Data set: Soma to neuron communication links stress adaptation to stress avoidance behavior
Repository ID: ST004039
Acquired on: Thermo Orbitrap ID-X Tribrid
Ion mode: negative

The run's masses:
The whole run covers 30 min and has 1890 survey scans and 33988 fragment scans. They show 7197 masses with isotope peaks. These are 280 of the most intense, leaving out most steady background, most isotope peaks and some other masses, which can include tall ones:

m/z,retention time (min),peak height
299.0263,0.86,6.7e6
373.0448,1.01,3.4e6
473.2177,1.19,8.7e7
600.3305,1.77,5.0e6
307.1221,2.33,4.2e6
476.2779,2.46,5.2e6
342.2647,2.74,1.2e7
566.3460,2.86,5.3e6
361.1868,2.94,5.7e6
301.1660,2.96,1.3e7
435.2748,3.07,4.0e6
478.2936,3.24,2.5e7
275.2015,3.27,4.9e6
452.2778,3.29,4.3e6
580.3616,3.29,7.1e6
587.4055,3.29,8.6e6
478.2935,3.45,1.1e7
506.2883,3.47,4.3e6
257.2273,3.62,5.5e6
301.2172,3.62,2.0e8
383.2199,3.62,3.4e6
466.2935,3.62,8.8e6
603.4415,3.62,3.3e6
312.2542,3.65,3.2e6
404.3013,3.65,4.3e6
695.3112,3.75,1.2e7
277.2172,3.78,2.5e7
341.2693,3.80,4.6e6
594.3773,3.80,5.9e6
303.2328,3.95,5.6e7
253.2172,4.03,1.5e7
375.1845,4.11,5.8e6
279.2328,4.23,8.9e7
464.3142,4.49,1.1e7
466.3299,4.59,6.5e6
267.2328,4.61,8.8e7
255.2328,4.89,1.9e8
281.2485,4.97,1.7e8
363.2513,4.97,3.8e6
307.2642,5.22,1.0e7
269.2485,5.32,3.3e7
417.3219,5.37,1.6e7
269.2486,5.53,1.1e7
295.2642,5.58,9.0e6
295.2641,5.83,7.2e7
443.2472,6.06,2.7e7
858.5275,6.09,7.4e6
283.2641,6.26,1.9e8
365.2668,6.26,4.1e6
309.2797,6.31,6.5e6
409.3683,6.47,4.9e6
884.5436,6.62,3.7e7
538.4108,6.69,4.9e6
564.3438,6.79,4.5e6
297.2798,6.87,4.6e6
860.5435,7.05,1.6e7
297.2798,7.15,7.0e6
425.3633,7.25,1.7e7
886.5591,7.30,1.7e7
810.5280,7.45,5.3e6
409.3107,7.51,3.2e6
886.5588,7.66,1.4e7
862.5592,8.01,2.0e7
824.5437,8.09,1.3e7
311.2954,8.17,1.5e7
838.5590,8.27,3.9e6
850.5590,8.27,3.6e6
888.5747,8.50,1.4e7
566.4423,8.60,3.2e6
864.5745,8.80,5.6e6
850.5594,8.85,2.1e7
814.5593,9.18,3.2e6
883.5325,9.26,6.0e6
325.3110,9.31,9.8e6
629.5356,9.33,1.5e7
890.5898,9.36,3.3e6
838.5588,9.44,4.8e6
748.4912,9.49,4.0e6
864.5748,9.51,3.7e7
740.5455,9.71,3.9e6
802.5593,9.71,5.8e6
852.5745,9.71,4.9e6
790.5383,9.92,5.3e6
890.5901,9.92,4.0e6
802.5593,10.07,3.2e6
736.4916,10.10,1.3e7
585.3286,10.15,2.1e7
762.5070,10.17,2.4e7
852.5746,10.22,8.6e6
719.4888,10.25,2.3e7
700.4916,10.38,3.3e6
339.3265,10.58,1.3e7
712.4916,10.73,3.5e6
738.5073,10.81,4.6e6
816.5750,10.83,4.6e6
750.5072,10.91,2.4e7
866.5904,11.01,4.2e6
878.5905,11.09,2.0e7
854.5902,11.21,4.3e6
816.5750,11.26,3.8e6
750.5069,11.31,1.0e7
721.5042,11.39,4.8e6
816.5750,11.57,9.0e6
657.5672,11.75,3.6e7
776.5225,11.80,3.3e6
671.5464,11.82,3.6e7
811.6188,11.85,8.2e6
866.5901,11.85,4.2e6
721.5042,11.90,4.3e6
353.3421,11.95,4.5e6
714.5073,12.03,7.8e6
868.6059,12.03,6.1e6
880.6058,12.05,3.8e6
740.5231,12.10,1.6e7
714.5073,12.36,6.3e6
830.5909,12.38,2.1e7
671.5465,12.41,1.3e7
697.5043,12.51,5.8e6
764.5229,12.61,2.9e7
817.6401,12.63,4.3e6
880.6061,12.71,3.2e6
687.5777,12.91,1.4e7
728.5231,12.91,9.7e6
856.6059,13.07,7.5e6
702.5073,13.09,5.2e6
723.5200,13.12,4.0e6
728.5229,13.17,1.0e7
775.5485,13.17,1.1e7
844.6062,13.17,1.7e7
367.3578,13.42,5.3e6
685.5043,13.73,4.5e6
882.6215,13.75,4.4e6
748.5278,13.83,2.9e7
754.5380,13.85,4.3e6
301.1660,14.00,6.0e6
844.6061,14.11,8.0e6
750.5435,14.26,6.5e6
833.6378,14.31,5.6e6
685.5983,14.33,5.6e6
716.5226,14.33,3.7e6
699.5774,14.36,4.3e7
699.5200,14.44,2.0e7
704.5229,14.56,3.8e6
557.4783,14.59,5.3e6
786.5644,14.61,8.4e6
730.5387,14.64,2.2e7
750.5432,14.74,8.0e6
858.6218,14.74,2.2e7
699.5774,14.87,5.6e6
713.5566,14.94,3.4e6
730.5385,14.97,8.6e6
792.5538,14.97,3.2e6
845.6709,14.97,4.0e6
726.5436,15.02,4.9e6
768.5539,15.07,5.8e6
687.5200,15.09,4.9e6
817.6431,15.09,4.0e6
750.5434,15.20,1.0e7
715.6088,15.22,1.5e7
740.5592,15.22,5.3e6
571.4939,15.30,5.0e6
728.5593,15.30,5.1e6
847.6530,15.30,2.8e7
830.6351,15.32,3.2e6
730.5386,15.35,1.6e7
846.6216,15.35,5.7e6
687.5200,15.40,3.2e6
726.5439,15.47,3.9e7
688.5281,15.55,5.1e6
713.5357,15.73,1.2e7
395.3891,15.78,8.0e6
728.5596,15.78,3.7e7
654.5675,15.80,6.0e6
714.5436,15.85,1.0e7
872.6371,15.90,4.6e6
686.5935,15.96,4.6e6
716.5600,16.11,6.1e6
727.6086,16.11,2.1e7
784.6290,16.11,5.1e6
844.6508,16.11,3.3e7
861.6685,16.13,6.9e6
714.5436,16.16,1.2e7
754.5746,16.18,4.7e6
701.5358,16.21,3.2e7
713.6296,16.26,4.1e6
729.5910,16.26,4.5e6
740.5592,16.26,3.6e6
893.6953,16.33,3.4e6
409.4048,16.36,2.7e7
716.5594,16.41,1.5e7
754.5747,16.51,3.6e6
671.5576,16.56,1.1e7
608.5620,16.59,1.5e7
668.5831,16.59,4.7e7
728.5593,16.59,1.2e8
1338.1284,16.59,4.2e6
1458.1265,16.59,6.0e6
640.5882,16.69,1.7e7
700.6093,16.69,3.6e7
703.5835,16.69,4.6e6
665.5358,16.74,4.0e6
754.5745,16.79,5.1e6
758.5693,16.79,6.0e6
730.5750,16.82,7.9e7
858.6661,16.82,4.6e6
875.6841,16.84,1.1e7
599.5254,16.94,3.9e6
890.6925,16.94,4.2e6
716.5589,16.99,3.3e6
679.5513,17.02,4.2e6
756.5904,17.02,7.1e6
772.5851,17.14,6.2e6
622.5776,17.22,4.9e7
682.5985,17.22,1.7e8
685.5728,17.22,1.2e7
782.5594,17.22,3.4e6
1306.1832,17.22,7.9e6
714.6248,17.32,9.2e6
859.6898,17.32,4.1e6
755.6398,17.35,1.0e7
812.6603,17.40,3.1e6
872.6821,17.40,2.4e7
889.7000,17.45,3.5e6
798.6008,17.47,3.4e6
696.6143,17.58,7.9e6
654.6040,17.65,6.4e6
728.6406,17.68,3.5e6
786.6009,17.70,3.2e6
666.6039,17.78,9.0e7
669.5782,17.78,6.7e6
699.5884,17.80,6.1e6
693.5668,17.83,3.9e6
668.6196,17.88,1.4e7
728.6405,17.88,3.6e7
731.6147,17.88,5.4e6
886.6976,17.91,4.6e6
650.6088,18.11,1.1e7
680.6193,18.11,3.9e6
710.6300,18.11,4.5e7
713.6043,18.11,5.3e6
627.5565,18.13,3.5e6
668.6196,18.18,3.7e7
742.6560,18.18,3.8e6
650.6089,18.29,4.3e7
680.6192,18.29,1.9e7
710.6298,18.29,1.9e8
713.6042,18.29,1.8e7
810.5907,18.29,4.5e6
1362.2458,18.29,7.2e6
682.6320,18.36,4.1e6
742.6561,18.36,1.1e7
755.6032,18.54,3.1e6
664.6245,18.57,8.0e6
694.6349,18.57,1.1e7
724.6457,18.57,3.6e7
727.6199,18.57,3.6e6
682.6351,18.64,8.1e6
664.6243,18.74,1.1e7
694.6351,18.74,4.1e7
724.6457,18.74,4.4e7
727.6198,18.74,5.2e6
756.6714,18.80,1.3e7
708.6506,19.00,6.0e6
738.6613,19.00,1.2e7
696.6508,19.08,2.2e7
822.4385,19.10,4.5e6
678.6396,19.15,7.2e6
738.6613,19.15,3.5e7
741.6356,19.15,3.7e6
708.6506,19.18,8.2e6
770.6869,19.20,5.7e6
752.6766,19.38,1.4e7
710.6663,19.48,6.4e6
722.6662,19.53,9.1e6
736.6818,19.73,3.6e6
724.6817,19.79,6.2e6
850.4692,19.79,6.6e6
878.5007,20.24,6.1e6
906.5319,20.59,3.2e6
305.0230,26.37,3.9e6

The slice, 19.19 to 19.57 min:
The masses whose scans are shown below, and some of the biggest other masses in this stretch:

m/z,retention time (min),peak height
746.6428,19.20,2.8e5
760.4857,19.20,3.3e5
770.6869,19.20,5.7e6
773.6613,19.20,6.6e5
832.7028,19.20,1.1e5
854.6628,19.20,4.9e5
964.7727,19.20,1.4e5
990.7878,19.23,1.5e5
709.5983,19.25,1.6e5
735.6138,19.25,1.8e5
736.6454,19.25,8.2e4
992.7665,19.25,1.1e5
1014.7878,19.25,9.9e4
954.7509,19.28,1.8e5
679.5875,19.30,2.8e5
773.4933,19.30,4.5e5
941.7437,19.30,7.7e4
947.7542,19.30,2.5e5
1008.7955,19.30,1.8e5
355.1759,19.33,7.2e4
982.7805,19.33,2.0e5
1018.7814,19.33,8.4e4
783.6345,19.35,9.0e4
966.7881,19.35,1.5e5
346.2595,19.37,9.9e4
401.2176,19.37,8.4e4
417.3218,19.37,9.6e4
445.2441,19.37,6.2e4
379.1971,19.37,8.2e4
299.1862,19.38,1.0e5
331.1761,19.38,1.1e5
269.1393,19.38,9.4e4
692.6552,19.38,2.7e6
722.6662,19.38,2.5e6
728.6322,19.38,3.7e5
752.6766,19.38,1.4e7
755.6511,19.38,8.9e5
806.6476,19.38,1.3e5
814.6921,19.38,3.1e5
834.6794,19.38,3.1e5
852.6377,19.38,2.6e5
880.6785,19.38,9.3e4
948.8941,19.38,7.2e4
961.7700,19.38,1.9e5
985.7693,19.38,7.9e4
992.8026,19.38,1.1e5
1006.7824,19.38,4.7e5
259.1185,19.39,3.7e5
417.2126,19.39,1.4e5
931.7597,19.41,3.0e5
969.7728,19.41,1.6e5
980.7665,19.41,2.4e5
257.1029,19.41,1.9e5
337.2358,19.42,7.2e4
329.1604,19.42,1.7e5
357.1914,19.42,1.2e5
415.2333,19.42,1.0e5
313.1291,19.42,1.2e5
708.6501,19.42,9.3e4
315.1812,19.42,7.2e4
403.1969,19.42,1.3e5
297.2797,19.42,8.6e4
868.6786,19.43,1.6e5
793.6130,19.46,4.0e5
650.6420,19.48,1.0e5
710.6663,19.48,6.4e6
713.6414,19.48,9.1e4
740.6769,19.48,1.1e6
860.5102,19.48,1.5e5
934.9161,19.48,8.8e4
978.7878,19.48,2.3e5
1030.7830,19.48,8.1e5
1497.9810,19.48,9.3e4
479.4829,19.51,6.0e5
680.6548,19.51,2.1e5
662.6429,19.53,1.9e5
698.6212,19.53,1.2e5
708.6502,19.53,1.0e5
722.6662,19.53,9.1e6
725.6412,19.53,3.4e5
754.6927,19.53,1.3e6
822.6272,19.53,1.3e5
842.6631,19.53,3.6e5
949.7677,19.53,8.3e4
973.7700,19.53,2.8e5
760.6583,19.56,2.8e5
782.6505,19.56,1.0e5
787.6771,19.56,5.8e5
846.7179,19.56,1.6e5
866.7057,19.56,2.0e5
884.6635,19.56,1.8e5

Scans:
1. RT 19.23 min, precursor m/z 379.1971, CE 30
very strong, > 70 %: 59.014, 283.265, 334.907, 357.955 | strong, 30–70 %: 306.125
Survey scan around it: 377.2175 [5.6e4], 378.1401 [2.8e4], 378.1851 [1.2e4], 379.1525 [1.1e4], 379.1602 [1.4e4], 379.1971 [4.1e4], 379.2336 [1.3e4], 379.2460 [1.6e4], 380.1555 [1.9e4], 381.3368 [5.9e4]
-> Best ion formula, uncertain: C17H31O9-. A better scan would help confirm this. Some main peaks are unassigned, so the spectrum may be mixed. The spectrum may be mixed.

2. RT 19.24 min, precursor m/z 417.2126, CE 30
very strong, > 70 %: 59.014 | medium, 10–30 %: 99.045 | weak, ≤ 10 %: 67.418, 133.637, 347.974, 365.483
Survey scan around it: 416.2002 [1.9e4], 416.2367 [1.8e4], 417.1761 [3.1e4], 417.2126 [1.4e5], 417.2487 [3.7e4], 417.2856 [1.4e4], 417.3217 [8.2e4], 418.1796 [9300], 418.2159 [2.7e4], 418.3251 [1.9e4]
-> The ion is C20H33O9-. Estimated probability 0.90. The spectrum may be mixed.
Fragment ions:
  99.045 C5H7O2-
  59.014 C2H3O2-

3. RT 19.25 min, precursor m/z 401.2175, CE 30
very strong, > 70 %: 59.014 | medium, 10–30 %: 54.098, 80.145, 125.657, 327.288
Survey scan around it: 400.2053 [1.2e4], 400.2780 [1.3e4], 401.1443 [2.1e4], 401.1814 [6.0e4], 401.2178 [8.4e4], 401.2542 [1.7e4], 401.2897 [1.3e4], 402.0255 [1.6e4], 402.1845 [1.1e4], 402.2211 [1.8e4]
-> The ion is C20H33O8-. A better scan would help confirm this. Estimated probability 0.96. The spectrum may be mixed.
Fragment ions:
  59.014 C2H3O2-

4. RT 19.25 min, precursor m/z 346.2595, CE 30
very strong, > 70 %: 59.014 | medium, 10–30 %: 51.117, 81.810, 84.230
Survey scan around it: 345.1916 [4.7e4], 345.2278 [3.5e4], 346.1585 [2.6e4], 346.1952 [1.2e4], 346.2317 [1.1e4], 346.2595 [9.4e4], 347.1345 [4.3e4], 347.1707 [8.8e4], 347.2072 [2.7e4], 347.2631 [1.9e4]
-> The ion is C18H36NO5-. A better scan would help confirm this. Estimated probability 0.95.
Fragment ions:
  59.014 C2H3O2-

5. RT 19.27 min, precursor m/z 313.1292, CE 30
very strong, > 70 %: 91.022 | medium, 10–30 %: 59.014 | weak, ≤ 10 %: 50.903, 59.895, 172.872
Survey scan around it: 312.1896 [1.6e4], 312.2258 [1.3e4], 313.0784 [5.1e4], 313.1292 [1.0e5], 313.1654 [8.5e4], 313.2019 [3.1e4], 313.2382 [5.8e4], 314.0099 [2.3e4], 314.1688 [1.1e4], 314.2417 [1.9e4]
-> Best ion formula, uncertain: C15H21O7-. This ion alone may not settle the call. Some main peaks are unassigned, so the spectrum may be mixed. The spectrum may be mixed.

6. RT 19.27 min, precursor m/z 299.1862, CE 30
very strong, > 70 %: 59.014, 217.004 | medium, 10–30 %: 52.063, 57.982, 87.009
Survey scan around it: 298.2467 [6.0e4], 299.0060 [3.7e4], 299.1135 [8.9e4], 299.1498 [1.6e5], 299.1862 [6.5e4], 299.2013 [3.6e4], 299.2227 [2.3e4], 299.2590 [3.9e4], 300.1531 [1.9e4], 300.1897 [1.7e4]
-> Best ion formula, uncertain: C16H27O5-. A better scan would help confirm this. The spectrum may be mixed.

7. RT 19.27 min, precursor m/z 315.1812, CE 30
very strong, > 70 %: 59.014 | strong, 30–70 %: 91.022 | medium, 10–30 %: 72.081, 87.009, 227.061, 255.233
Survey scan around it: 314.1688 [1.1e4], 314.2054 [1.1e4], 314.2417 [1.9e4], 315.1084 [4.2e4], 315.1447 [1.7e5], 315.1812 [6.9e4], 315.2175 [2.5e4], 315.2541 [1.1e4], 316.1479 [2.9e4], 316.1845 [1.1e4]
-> The ion is C16H27O6-. A better scan would help confirm this. Estimated probability 0.90. The spectrum may be mixed.
Fragment ions:
  87.009 C3H3O3-
  59.014 C2H3O2-

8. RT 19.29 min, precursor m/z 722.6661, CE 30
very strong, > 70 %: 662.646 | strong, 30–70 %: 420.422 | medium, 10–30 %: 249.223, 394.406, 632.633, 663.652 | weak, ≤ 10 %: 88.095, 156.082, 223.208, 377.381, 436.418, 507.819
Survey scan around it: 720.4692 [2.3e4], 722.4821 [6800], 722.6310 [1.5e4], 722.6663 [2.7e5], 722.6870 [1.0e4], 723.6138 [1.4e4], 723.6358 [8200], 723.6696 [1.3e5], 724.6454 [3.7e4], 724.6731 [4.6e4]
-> Ion C45H88NO5-, likely [M+CH3COO]- of C43H85NO3; structure open. Estimated probability 0.98. Likely class: Sphingolipids.
Fragment ions:
  662.646 C43H84NO3-
  632.633 C42H82NO2-
  420.422 C28H54NO-
  394.406 C26H52NO-
  249.223 C17H29O-

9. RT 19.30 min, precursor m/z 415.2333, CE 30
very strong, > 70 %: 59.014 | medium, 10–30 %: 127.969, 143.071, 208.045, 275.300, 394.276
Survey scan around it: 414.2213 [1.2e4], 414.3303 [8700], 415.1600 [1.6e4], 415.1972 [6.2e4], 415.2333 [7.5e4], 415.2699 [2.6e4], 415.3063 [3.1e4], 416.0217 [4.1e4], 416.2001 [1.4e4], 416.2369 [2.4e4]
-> Best ion formula, uncertain: C21H35O8-. Estimated probability 0.65. The spectrum may be mixed.
Fragment ions:
  143.071 C7H11O3-
  59.014 C2H3O2-

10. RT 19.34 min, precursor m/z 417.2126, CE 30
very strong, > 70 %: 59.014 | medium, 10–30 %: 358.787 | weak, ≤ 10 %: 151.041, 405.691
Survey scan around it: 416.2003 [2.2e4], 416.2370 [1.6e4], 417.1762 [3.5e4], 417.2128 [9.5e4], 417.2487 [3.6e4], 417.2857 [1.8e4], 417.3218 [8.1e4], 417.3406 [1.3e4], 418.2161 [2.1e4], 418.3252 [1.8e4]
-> Best ion formula, uncertain: C20H33O9-. Estimated probability 0.72. The spectrum may be mixed.
Fragment ions:
  59.014 C2H3O2-

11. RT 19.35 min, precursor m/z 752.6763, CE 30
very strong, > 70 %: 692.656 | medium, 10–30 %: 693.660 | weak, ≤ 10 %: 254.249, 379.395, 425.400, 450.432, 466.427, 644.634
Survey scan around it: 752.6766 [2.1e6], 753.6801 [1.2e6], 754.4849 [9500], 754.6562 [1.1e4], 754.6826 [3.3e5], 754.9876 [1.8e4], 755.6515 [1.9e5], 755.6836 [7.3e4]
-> Ion C46H90NO6-, likely [M+CH3COO]- of C44H87NO4; structure open. Estimated probability 0.99. Likely class: Sphingolipids.
Fragment ions:
  692.656 C44H86NO4-
  644.634 C43H82NO2-
  450.432 C29H56NO2-
  379.395 C26H51O-

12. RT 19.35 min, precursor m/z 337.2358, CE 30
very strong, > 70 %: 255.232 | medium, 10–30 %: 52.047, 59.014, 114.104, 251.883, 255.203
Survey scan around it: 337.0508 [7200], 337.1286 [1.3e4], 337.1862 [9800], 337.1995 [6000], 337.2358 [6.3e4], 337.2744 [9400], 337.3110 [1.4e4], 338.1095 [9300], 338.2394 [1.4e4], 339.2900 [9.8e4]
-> No confident formula. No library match.

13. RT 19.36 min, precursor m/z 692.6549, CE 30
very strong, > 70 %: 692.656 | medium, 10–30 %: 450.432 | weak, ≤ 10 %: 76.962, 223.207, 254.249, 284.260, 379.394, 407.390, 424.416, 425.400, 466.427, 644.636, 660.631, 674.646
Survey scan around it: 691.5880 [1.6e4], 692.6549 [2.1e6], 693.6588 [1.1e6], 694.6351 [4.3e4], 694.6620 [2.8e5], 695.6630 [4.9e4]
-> Appears at about the same time as scan 11, and together they fit one molecule, C44H87NO4, as [M+CH3COO]- there and [M-H]- here. The ion is then C44H86NO4-.
Fragment ions:
  692.656 C44H86NO4- (precursor)
  674.646 C44H84NO3-
  660.631 C43H82NO3-
  644.636 C43H82NO2-
  466.427 C29H56NO3-
  450.432 C29H56NO2-
  425.400 C27H53O3-
  424.416 C27H54NO2-
  407.390 C27H51O2-
  379.394 C26H51O-
  284.260 C17H34NO2-
  254.249 C16H32NO-
  223.207 C15H27O-

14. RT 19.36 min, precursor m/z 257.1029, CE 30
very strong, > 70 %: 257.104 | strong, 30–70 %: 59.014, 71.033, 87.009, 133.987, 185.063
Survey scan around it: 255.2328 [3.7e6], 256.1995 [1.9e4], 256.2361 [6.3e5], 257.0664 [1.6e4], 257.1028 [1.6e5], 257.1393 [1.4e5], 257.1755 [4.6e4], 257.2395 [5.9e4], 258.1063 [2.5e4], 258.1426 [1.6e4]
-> Best ion formula, uncertain: C12H17O6-. Estimated probability 0.85. The spectrum may be mixed.
Fragment ions:
  257.104 C12H17O6- (precursor)
  87.009 C3H3O3-
  59.014 C2H3O2-

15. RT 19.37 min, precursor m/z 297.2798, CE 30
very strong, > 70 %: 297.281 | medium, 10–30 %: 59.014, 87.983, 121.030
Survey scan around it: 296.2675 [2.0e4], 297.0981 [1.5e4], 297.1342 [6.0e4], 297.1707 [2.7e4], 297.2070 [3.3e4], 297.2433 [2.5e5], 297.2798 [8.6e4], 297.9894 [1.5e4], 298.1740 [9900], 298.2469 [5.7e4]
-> Best ion formula, uncertain: C19H37O2-. The spectrum may be mixed.

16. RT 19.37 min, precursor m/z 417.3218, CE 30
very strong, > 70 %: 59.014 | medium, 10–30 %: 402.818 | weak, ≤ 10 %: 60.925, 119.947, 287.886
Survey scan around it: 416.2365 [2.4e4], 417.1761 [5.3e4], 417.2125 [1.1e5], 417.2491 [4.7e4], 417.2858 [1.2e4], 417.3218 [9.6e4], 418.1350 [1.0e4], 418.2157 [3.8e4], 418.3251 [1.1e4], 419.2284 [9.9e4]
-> Best ion formula, uncertain: C23H45O6-. Estimated probability 0.88. The spectrum may be mixed.
Fragment ions:
  59.014 C2H3O2-

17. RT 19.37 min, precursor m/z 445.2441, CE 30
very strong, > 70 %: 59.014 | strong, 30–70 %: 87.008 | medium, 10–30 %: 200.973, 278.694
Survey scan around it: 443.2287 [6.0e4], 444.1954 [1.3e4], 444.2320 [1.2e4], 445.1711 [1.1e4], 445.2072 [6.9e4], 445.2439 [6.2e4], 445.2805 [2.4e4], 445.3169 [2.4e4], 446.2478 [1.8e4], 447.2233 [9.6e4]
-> Best ion formula, uncertain: C22H37O9-. A better scan would help confirm this. Estimated probability 0.74. The spectrum may be mixed.
Fragment ions:
  87.008 C3H3O3-
  59.014 C2H3O2-

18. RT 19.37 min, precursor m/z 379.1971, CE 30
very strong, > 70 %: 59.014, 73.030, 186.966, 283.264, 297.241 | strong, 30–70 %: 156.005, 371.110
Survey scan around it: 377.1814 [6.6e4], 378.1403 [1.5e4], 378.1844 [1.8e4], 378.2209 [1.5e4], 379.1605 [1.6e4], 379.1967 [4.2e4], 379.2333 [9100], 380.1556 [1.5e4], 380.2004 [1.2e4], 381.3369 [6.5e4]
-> Best ion formula, uncertain: C17H31O9-. A better scan would help confirm this. Some main peaks are unassigned, so the spectrum may be mixed.

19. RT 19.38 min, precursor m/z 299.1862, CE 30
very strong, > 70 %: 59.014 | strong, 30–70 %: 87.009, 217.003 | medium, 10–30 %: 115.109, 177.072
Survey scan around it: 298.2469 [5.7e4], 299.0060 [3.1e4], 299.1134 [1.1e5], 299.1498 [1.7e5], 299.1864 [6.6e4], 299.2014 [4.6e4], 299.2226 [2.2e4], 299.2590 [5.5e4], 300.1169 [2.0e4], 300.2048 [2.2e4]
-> No confident formula. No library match. The spectrum may be mixed.

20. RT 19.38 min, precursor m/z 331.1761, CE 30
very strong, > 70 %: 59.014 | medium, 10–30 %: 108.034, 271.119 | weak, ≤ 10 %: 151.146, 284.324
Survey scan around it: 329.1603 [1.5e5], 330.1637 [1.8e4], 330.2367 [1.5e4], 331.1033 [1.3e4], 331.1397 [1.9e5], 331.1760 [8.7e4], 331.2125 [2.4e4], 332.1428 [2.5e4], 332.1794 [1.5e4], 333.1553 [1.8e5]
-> Best ion formula, uncertain: C16H27O7-. Estimated probability 0.64. The spectrum may be mixed.
Fragment ions:
  271.119 C13H19O6-
  59.014 C2H3O2-

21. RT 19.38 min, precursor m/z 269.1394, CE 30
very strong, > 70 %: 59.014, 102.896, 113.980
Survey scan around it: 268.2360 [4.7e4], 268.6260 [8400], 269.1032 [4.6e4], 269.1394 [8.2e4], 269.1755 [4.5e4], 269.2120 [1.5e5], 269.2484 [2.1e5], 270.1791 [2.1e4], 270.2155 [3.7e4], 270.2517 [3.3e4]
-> Best ion formula, uncertain: C14H21O5-. The spectrum may be mixed.

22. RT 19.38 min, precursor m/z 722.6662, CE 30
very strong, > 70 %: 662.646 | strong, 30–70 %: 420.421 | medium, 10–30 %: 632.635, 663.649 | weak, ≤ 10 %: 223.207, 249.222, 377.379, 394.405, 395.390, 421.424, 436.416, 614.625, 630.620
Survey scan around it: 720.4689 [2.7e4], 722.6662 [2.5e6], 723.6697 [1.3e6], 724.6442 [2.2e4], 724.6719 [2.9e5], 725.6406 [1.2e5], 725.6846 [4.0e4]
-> Ion C45H88NO5-, likely [M+CH3COO]- of C43H85NO3; structure open. Estimated probability 0.98. Likely class: Sphingolipids.
Fragment ions:
  662.646 C43H84NO3-
  632.635 C42H82NO2-
  630.620 C42H80NO2-
  436.416 C28H54NO2-
  420.421 C28H54NO-
  395.390 C26H51O2-
  394.405 C26H52NO-
  377.379 C26H49O-
  249.222 C17H29O-
  223.207 C15H27O-

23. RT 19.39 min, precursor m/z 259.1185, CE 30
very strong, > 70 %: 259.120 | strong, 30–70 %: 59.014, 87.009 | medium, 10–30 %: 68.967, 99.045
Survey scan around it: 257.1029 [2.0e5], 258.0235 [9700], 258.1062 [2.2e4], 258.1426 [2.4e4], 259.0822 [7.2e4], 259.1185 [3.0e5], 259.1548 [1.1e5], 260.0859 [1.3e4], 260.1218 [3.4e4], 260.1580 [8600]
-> Ion C12H19O6-, likely [M+HCOO]- of C11H18O4; structure open. Estimated probability 0.80.
Fragment ions:
  259.120 C12H19O6- (precursor)
  99.045 C5H7O2-
  87.009 C3H3O3-
  59.014 C2H3O2-

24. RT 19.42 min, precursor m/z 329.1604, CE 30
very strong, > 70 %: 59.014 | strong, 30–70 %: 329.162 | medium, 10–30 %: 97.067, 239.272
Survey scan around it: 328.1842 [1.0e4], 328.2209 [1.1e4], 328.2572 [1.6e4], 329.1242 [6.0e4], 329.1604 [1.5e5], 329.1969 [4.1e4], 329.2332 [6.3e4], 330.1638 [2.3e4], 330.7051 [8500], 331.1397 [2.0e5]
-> Best ion formula, uncertain: C16H25O7-. Estimated probability 0.85. The spectrum may be mixed.
Fragment ions:
  329.162 C16H25O7- (precursor)
  59.014 C2H3O2-

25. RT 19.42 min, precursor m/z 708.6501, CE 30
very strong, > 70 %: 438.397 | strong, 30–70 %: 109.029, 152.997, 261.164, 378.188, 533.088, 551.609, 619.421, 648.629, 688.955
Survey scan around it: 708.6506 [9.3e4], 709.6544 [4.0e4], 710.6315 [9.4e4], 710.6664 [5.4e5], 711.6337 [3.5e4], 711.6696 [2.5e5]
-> Best ion formula, uncertain: C44H86NO5-.

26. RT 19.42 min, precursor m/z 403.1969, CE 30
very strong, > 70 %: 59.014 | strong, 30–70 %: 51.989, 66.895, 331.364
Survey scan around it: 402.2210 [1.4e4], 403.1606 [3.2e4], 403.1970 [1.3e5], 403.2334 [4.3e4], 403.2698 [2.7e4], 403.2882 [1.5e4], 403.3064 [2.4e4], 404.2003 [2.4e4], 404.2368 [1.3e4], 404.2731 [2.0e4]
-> Best ion formula, uncertain: C19H31O9-. The spectrum may be mixed.

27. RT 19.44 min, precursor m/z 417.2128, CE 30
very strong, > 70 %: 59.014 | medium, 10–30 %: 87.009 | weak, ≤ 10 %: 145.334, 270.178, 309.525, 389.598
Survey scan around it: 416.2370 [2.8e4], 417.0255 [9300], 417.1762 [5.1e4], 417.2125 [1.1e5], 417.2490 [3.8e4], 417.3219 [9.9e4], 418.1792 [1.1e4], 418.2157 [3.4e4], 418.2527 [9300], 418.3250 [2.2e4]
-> The ion is C20H33O9-. A better scan would help confirm this. Estimated probability 0.94. The spectrum may be mixed.
Fragment ions:
  87.009 C3H3O3-
  59.014 C2H3O2-

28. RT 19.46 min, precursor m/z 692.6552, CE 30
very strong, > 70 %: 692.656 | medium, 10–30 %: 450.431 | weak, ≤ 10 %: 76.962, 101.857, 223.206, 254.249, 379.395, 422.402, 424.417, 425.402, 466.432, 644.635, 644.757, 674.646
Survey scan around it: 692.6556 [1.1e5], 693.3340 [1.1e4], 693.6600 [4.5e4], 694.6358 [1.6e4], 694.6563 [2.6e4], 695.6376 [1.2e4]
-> Comes out with scan 11, and the two masses fit one molecule, C44H87NO4, as [M+CH3COO]- there and [M-H]- here. The ion is then C44H86NO4-.
Fragment ions:
  692.656 C44H86NO4- (precursor)
  674.646 C44H84NO3-
  644.635 C43H82NO2-
  450.431 C29H56NO2-
  379.395 C26H51O-
  254.249 C16H32NO-
  223.206 C15H27O-

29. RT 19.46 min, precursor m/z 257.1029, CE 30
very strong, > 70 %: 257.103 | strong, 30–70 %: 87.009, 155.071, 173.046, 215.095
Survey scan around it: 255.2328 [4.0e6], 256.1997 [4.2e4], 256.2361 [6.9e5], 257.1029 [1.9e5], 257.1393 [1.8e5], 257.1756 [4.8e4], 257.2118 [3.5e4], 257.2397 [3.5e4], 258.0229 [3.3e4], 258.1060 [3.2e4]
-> Best ion formula, uncertain: C12H17O6-. Estimated probability 0.64. The spectrum may be mixed.
Fragment ions:
  257.103 C12H17O6- (precursor)
  173.046 C7H9O5-
  155.071 C8H11O3-
  87.009 C3H3O3-

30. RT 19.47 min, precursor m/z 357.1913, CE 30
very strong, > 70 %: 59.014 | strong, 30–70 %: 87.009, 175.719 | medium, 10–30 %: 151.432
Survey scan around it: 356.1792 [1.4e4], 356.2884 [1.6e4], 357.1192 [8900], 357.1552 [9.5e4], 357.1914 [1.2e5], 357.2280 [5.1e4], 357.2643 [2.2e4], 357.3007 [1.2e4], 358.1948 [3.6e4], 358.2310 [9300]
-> The ion is C18H29O7-. Estimated probability 0.90. The spectrum may be mixed.
Fragment ions:
  87.009 C3H3O3-
  59.014 C2H3O2-

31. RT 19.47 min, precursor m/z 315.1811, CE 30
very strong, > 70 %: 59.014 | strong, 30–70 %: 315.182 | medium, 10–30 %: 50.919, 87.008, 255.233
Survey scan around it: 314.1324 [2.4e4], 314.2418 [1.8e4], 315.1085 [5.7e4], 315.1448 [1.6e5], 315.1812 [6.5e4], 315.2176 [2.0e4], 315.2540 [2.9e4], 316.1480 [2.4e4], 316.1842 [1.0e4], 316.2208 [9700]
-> Best ion formula, uncertain: C16H27O6-. Estimated probability 0.66. The spectrum may be mixed.
Fragment ions:
  315.182 C16H27O6- (precursor)
  87.008 C3H3O3-
  59.014 C2H3O2-

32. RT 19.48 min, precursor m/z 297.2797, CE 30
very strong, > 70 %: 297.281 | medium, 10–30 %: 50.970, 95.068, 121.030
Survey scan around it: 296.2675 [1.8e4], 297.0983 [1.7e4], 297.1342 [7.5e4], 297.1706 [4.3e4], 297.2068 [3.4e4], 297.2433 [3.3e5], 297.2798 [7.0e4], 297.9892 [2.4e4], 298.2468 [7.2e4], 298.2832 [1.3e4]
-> Best ion formula, uncertain: C19H37O2-. The spectrum may be mixed.

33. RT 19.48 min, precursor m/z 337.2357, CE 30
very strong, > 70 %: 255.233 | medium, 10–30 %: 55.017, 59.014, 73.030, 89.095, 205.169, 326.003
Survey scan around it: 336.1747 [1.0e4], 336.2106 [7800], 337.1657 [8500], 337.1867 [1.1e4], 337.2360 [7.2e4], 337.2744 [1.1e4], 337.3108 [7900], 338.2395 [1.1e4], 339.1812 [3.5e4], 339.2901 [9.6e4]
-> Best ion formula, uncertain: C18H34NaO4-. This ion alone may not settle the call. Estimated probability 0.85.
Fragment ions:
  255.233 C16H31O2-
  73.030 C3H5O2-
  59.014 C2H3O2-
  55.017 CH4NaO-

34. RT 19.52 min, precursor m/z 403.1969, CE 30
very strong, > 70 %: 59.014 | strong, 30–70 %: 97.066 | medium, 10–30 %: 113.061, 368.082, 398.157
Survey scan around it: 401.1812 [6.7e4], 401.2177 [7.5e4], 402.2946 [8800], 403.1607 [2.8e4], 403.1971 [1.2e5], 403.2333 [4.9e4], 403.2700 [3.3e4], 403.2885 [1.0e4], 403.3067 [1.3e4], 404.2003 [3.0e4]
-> The ion is C19H31O9-. Estimated probability 0.99.
Fragment ions:
  113.061 C6H9O2-
  97.066 C6H9O-
  59.014 C2H3O2-

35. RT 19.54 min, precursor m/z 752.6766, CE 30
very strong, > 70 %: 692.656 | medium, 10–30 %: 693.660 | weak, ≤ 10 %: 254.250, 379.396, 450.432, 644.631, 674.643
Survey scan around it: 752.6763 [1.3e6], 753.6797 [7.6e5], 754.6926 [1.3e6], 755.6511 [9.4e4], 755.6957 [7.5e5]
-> Ion C46H90NO6-, likely [M+CH3COO]- of C44H87NO4; structure open. Estimated probability 0.99. Likely class: Sphingolipids.
Fragment ions:
  692.656 C44H86NO4-
  674.643 C44H84NO3-
  450.432 C29H56NO2-

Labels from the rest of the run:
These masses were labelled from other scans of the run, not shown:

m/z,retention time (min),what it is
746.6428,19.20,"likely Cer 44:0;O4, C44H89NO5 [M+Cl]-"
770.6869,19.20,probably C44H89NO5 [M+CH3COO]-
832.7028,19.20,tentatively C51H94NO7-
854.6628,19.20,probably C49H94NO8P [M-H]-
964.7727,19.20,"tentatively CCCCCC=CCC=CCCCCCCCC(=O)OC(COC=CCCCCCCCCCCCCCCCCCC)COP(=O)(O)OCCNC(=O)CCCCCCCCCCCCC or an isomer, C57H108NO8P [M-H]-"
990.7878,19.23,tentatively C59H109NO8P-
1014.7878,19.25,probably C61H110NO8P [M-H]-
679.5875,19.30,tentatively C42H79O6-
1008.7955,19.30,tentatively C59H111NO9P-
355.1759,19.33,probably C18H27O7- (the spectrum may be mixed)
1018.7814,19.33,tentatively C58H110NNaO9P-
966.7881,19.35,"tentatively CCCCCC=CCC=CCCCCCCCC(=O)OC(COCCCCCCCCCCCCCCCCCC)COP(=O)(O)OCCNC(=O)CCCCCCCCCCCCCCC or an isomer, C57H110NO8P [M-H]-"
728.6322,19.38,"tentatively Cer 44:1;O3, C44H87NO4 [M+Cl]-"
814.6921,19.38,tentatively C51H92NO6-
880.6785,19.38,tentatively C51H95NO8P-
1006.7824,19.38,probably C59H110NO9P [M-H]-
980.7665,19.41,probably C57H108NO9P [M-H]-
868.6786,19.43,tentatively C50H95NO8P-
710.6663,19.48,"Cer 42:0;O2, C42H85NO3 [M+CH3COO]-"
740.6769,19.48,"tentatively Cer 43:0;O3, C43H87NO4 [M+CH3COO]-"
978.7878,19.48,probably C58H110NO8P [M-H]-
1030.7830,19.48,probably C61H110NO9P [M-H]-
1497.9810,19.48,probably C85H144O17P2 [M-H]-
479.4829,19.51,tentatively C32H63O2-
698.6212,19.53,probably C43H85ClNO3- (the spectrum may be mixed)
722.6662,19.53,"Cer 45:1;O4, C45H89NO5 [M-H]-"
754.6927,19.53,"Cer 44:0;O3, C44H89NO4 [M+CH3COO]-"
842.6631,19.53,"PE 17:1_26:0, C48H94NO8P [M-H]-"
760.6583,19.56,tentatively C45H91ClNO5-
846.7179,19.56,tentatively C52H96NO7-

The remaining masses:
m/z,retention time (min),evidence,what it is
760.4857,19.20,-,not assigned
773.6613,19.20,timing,probably [M+NO3]- of the molecule that gives 746.6428 (likely Cer 44:0;O4)
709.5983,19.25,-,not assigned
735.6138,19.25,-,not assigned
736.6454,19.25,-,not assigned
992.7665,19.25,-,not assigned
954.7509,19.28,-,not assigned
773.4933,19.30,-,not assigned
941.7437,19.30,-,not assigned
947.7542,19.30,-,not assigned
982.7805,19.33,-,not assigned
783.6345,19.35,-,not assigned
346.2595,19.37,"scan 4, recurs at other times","probably C18H36NO5- (perhaps background, or a peak's tail)"
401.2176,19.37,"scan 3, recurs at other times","probably C20H33O8- (the spectrum may be mixed) (perhaps background, or a peak's tail)"
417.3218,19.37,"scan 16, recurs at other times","tentatively C23H45O6- (the spectrum may be mixed) (perhaps background, or a peak's tail)"
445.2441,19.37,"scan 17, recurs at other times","tentatively C22H37O9- (the spectrum may be mixed) (perhaps background, or a peak's tail)"
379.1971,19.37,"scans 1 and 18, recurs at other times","tentatively C17H31O9- (the spectrum may be mixed) (perhaps background, or a peak's tail)"
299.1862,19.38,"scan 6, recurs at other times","tentatively C16H27O5- (the spectrum may be mixed) (perhaps background, or a peak's tail)"
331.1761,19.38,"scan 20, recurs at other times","tentatively C16H27O7- (the spectrum may be mixed) (perhaps background, or a peak's tail)"
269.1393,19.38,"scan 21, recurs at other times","tentatively C14H21O5- (the spectrum may be mixed) (perhaps background, or a peak's tail)"
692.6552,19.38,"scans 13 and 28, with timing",probably [M-H]- of the molecule that gives 728.6322 (tentatively Cer 44:1;O3)
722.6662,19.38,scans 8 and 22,probably C43H85NO3 [M+CH3COO]-
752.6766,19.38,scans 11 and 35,probably C44H87NO4 [M+CH3COO]-
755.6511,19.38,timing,probably [M+NO3]- of the molecule that gives 728.6322 (tentatively Cer 44:1;O3)
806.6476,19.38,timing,probably [M+CF3COO]- of the molecule that gives 728.6322 (tentatively Cer 44:1;O3)
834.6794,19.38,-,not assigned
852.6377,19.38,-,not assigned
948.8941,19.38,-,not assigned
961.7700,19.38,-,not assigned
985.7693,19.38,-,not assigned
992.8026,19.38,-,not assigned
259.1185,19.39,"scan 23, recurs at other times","probably C11H18O4 [M+HCOO]- (perhaps background, or a peak's tail)"
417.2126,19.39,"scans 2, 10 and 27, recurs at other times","C20H33O9- (the spectrum may be mixed) (perhaps background, or a peak's tail)"
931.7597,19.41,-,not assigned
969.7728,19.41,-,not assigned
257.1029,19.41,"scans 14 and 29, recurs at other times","tentatively C12H17O6- (the spectrum may be mixed) (perhaps background, or a peak's tail)"
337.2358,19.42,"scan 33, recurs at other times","tentatively C18H34NaO4- (perhaps background, or a peak's tail)"
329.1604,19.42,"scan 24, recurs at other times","tentatively C16H25O7- (the spectrum may be mixed) (perhaps background, or a peak's tail)"
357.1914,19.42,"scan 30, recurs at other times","C18H29O7- (the spectrum may be mixed) (perhaps background, or a peak's tail)"
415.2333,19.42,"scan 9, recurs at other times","tentatively C21H35O8- (the spectrum may be mixed) (perhaps background, or a peak's tail)"
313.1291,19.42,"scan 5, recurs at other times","tentatively C15H21O7- (the spectrum may be mixed) (perhaps background, or a peak's tail)"
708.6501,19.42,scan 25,tentatively C44H86NO5-
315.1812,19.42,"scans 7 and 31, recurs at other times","probably C16H27O6- (the spectrum may be mixed) (perhaps background, or a peak's tail)"
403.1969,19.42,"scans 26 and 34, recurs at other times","tentatively C19H31O9- (the spectrum may be mixed) (perhaps background, or a peak's tail)"
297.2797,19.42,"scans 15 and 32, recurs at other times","tentatively C19H37O2- (the spectrum may be mixed) (perhaps background, or a peak's tail)"
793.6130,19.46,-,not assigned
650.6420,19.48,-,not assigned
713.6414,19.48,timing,probably [M+NO3]- of the molecule that gives 710.6663 (Cer 42:0;O2)
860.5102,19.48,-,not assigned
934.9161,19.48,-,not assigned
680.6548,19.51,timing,probably [M-H]- of the molecule that gives 740.6769 (tentatively Cer 43:0;O3)
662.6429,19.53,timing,probably [M-H]- of the molecule that gives 698.6212 (C43H85NO3)
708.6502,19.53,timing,probably [M+HCOO]- of the molecule that gives 698.6212 (C43H85NO3)
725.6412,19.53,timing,probably [M+NO3]- of the molecule that gives 698.6212 (C43H85NO3)
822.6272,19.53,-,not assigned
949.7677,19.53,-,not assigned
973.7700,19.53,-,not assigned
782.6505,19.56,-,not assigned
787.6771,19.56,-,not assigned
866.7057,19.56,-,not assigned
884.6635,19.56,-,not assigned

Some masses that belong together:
- At 19.20 min, 2 masses probably come from one molecule, likely Cer 44:0;O4 (C44H89NO5): 746.6428 [M+Cl]- and 773.6613 [M+NO3]-.
- At 19.38 min, 4 masses probably come from one molecule, tentatively Cer 44:1;O3 (C44H87NO4): 728.6322 [M+Cl]-, 692.6552 [M-H]-, 755.6511 [M+NO3]- and 806.6476 [M+CF3COO]-.
- At 19.48 min, 2 masses probably come from one molecule, Cer 42:0;O2 (C42H85NO3): 710.6663 [M+CH3COO]- and 713.6414 [M+NO3]-.
- At 19.48 min, 2 masses probably come from one molecule, tentatively Cer 43:0;O3 (C43H87NO4): 740.6769 [M+CH3COO]- and 680.6548 [M-H]-.
- At 19.53 min, 4 masses probably come from one molecule, C43H85NO3: 698.6212 [M+Cl]-, 662.6429 [M-H]-, 708.6502 [M+HCOO]- and 725.6412 [M+NO3]-.